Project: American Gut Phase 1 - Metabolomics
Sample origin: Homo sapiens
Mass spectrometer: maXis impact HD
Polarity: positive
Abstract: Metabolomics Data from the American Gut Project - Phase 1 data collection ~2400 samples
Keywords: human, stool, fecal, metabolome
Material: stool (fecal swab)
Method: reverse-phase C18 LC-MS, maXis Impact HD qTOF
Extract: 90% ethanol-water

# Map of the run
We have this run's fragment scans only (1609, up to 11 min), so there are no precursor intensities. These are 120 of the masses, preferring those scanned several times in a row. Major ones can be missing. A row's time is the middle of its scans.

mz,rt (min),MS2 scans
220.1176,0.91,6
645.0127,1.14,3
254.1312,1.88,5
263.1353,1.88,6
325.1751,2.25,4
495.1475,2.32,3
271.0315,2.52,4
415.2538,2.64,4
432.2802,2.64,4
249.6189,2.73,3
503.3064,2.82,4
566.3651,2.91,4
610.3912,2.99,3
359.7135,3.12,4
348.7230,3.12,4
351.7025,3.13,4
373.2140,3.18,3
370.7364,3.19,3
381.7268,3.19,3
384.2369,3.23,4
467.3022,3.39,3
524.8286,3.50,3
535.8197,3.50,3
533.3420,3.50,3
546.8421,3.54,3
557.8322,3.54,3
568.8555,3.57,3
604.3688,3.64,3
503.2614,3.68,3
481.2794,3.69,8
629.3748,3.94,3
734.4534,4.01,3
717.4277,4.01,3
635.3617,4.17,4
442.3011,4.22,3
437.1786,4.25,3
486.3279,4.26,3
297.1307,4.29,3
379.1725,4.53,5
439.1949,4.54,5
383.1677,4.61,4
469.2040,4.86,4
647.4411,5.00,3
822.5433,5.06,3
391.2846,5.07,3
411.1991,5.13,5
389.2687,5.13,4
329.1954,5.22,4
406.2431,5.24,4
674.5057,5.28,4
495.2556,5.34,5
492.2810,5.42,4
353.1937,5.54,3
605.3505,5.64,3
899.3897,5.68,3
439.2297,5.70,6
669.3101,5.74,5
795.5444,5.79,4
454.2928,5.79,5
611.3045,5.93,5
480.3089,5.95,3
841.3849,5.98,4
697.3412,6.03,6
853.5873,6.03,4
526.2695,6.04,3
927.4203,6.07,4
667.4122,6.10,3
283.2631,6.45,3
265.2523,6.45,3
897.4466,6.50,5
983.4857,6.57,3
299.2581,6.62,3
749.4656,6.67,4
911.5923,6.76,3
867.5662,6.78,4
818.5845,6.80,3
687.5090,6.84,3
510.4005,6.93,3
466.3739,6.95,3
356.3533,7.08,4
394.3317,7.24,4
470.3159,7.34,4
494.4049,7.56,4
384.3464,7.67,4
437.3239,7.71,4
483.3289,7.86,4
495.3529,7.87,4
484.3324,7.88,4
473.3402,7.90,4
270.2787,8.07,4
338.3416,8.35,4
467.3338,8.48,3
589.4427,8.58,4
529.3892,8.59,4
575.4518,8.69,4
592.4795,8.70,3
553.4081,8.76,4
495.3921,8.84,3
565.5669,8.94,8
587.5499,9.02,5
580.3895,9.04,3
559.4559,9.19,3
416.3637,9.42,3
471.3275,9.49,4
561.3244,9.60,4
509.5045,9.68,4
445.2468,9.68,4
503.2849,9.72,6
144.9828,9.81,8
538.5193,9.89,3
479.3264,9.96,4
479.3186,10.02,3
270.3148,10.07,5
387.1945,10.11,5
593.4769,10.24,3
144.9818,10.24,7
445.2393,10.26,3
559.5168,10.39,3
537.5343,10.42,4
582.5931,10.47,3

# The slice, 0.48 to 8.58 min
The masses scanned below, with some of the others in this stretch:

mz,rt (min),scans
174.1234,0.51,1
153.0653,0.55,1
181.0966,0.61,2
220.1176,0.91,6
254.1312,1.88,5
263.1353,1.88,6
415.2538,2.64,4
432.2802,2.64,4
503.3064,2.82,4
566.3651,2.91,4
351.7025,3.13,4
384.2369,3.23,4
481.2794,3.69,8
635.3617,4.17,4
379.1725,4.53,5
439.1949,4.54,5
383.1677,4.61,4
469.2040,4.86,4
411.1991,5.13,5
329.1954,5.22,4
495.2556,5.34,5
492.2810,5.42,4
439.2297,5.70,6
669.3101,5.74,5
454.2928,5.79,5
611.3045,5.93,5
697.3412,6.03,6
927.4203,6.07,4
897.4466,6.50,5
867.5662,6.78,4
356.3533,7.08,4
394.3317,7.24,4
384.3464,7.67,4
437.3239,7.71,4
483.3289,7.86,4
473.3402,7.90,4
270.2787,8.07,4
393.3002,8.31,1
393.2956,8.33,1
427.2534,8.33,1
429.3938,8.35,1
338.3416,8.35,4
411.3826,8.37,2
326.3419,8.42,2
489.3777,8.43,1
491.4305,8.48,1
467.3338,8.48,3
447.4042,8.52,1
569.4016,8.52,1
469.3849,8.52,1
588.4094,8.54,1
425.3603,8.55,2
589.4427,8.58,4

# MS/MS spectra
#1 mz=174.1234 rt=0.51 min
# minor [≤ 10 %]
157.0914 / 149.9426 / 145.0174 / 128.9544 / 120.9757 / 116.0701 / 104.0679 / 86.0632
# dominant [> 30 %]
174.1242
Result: Tentative composition C7H16N3O2+.

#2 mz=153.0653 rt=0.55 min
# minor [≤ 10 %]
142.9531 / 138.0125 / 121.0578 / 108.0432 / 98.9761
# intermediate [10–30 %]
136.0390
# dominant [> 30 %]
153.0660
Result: [M+H]+ of C7H8N2O2; best candidate, uncertain: N1-Methyl-4-pyridone-3-carboxamide, Cn1ccc(=O)c(C(N)=O)c1.

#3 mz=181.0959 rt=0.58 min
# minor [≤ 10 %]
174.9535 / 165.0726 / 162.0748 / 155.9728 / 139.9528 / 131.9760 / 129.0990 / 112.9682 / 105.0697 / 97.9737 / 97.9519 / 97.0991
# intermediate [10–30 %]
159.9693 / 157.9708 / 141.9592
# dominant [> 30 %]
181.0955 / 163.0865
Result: Tentative composition C9H13N2O2+. This scan alone may not settle the call.

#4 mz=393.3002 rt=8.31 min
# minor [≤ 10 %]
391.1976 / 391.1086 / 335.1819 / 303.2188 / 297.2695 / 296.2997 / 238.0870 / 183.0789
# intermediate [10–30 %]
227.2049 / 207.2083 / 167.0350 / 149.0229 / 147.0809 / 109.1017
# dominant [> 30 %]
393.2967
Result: Tentative composition C24H41O4+. This scan alone may not settle the call.

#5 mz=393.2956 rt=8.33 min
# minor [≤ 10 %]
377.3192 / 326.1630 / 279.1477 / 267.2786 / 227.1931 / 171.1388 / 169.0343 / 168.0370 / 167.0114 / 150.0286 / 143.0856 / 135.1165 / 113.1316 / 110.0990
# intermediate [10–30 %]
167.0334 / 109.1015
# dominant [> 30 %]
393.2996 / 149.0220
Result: Fragments with one fitting formula: 150.0286 C6H4N3O2+, 135.1165 C10H15+, 113.1316 C8H17+, 109.1015 C8H13+. No confident formula. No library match.

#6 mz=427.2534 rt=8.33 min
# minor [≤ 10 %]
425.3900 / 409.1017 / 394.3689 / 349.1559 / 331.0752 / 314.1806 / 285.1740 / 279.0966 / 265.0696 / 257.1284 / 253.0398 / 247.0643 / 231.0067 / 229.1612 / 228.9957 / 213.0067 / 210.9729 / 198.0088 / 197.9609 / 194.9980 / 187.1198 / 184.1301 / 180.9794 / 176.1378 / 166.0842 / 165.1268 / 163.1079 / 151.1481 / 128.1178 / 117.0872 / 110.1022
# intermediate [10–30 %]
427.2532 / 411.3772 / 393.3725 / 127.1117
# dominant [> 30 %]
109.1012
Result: Tentative composition C19H39O10+. Confidence 0.59.
Fragment ions: 109.1012: C8H13+ | 127.1117: C8H15O+ | 151.1481: C11H19+ | 165.1268: C11H17O+ | 247.0643: C6H15O10+ | 427.2532: C19H39O10+ precursor
Ranked candidates for C19H38O10 [M+H]+: CCC(CC(O)CC(C)OC(C)=O)OC(CO)COC(CO)COC(CO)CO: 14% | CCC(CC(O)CC(C)OC(C)=O)OCC(CO)OCC(O)COCC(O)CO: 10% | something else: 76%

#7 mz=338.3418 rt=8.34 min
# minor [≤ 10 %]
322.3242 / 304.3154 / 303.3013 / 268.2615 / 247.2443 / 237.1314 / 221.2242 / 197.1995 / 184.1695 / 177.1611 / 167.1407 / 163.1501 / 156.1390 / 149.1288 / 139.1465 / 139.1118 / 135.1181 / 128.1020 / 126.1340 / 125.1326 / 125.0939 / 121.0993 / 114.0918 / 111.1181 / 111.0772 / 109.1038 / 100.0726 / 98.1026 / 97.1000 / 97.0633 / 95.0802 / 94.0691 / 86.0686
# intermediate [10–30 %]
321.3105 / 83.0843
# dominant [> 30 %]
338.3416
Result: The ion is C22H44NO+. This scan alone may not settle the call.

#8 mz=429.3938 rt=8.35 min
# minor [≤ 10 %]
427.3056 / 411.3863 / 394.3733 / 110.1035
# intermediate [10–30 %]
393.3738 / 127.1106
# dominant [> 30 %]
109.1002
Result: The ion is C26H53O4+. This scan alone may not settle the call. Confidence 0.91.
Fragment ions: 109.1002: C8H13+ | 127.1106: C8H15O+

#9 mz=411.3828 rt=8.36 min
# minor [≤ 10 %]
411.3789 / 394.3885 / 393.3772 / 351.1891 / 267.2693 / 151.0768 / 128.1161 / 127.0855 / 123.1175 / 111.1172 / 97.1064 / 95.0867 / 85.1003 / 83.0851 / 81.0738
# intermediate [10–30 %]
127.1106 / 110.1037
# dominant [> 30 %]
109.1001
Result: Likely formula C26H50O3 ([M+H]+, ion C26H51O3+). This scan alone may not settle the call. Confidence 0.76.
Fragment ions: 109.1001: C8H13+ | 127.1106: C8H15O+ | 411.3789: C26H51O3+ precursor
Ranked candidates for C26H50O3 [M+H]+: 4-(oxolan-2-yl)butan-2-yl octadecanoate, CCCCCCCCCCCCCCCCCC(=O)OC(C)CCC1CCCO1: 13% | octyl (Z,12R)-12-hydroxyoctadec-9-enoate, CCCCCCCCOC(=O)CCCCCCCC=CCC(O)CCCCCC: 3% | something else: 84%

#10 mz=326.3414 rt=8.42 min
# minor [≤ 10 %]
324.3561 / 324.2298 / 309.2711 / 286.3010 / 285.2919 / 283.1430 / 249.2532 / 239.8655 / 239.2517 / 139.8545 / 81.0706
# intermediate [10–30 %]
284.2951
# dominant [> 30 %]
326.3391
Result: Tentative composition C21H44NO+. This scan alone may not settle the call.

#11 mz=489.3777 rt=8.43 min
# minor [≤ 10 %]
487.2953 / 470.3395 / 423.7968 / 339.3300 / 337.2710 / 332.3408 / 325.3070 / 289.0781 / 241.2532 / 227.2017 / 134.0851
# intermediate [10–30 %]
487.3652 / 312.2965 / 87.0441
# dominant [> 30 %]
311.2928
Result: Tentative composition C27H53O7+. This scan alone may not settle the call. Confidence 0.90.
Fragment ions: 87.0441: C4H7O2+ | 311.2928: C20H39O2+

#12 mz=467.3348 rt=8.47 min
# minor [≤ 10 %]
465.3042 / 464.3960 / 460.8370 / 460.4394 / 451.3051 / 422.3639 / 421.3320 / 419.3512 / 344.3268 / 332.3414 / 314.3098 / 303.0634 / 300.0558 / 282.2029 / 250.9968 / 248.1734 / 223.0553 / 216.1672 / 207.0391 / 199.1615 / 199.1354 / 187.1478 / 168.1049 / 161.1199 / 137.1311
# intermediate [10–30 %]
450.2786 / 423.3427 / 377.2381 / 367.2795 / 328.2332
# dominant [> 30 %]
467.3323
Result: Tentative composition C25H48NaO6+. This ion alone may not settle the call.

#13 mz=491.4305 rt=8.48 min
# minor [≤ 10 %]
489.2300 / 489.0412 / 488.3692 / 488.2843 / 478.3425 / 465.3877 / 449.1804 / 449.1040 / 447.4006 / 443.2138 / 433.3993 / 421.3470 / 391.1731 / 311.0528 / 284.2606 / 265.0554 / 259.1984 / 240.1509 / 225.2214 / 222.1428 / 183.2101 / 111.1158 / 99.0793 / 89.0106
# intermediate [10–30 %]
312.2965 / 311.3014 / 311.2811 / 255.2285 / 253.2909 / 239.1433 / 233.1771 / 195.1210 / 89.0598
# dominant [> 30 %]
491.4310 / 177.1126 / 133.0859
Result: Likely formula C28H58O6 ([M+H]+, ion C28H59O6+).

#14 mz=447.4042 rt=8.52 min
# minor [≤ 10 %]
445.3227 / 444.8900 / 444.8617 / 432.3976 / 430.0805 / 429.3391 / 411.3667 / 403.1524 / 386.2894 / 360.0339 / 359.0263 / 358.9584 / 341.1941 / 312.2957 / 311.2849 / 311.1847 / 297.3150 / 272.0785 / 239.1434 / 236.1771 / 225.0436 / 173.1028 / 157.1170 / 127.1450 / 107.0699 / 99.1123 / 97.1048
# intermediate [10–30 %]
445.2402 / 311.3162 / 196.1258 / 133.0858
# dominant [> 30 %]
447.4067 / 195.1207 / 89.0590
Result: Fragments with one fitting formula: 133.0858 C6H13O3+, 107.0699 C4H11O3+, 89.0590 C4H9O2+. Commonly read as 133.0858 (polyethylene glycol unit), 89.0590 (polyethylene glycol unit), though other structures fit. No confident formula. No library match.

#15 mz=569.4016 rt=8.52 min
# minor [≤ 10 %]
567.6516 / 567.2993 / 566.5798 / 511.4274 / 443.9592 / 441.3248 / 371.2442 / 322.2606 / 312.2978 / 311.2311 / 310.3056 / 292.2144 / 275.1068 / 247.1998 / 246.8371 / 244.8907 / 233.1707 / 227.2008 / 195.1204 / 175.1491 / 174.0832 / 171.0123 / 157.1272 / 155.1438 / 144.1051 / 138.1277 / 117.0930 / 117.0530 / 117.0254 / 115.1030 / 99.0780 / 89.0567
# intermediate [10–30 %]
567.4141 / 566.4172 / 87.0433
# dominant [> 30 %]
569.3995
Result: Tentative composition C30H58NaO8+. This scan alone may not settle the call.

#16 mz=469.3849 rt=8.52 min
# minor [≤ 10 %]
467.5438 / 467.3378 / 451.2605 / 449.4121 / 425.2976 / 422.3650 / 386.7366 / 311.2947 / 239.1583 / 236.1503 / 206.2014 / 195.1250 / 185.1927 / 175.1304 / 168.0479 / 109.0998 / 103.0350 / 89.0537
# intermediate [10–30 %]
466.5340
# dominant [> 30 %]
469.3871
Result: The ion is C26H54NaO5+. This ion alone may not settle the call.

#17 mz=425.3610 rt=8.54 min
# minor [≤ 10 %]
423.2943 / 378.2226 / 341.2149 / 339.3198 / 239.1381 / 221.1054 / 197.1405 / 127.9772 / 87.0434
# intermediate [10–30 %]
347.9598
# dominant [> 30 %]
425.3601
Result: Tentative composition C26H49O4+. This scan alone may not settle the call.

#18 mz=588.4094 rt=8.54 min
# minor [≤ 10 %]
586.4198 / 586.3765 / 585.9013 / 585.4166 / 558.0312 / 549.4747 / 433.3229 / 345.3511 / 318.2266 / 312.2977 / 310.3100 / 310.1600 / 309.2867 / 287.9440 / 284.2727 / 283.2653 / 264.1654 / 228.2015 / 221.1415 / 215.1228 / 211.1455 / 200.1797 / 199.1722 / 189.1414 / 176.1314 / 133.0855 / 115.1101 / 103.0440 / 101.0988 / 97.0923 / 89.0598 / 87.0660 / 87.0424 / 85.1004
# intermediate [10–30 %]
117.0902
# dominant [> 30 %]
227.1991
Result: Tentative composition C31H58NO9+. This scan alone may not settle the call. Confidence 0.68.
Fragment ions: 85.1004: C6H13+ | 117.0902: C6H13O2+ | 227.1991: C14H27O2+ | 310.3100: C20H40NO+ | 318.2266: C16H32NO5+ | 345.3511: C25H45+

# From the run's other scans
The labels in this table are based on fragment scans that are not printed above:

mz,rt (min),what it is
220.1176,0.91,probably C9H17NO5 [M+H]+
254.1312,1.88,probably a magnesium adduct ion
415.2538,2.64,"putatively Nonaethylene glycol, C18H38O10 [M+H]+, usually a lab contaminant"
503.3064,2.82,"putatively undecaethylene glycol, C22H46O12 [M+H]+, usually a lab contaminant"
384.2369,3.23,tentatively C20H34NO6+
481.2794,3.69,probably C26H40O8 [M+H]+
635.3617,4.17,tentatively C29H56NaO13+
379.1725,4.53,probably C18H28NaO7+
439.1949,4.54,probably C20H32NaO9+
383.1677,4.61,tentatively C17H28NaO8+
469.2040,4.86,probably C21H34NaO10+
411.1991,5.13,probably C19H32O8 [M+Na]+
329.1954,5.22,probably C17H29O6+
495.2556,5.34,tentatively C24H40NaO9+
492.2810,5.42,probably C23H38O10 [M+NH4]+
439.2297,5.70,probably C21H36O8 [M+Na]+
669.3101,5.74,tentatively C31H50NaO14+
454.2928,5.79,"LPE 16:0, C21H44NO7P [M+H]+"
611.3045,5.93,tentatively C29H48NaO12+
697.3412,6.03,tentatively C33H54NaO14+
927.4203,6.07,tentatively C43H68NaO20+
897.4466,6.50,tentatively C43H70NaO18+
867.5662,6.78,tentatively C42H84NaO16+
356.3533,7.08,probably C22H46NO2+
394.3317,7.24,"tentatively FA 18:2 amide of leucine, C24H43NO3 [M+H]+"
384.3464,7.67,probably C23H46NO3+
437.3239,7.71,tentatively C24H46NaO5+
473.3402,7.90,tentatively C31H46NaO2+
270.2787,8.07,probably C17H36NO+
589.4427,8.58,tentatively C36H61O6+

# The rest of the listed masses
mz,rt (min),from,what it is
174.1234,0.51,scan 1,tentatively C7H16N3O2+
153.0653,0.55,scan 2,"tentatively N1-Methyl-4-pyridone-3-carboxamide, C7H8N2O2 [M+H]+"
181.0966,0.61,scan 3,tentatively C9H13N2O2+
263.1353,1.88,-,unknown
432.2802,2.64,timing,"probably [M+NH4]+ of the molecule that gives 415.2538 (putatively Nonaethylene glycol), usually a lab contaminant"
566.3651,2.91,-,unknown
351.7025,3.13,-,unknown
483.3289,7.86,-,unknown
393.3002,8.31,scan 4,tentatively C24H41O4+
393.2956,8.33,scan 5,unknown
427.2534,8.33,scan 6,tentatively C19H39O10+
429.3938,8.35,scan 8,probably C26H53O4+
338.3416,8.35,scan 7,probably C22H44NO+
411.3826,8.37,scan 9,probably C26H50O3 [M+H]+
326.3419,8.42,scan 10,tentatively C21H44NO+
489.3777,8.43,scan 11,tentatively C27H53O7+
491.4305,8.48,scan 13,probably C28H58O6 [M+H]+
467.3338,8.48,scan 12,tentatively C25H48NaO6+
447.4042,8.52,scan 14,unknown
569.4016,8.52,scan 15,tentatively C30H58NaO8+
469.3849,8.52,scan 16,probably C26H54NaO5+
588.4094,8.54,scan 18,tentatively C31H58NO9+
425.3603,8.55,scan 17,tentatively C26H49O4+

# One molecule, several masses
- At 2.64 min, 2 masses probably come from one molecule, putatively Nonaethylene glycol (C18H38O10), usually a lab contaminant: 415.2538 [M+H]+ and 432.2802 [M+NH4]+.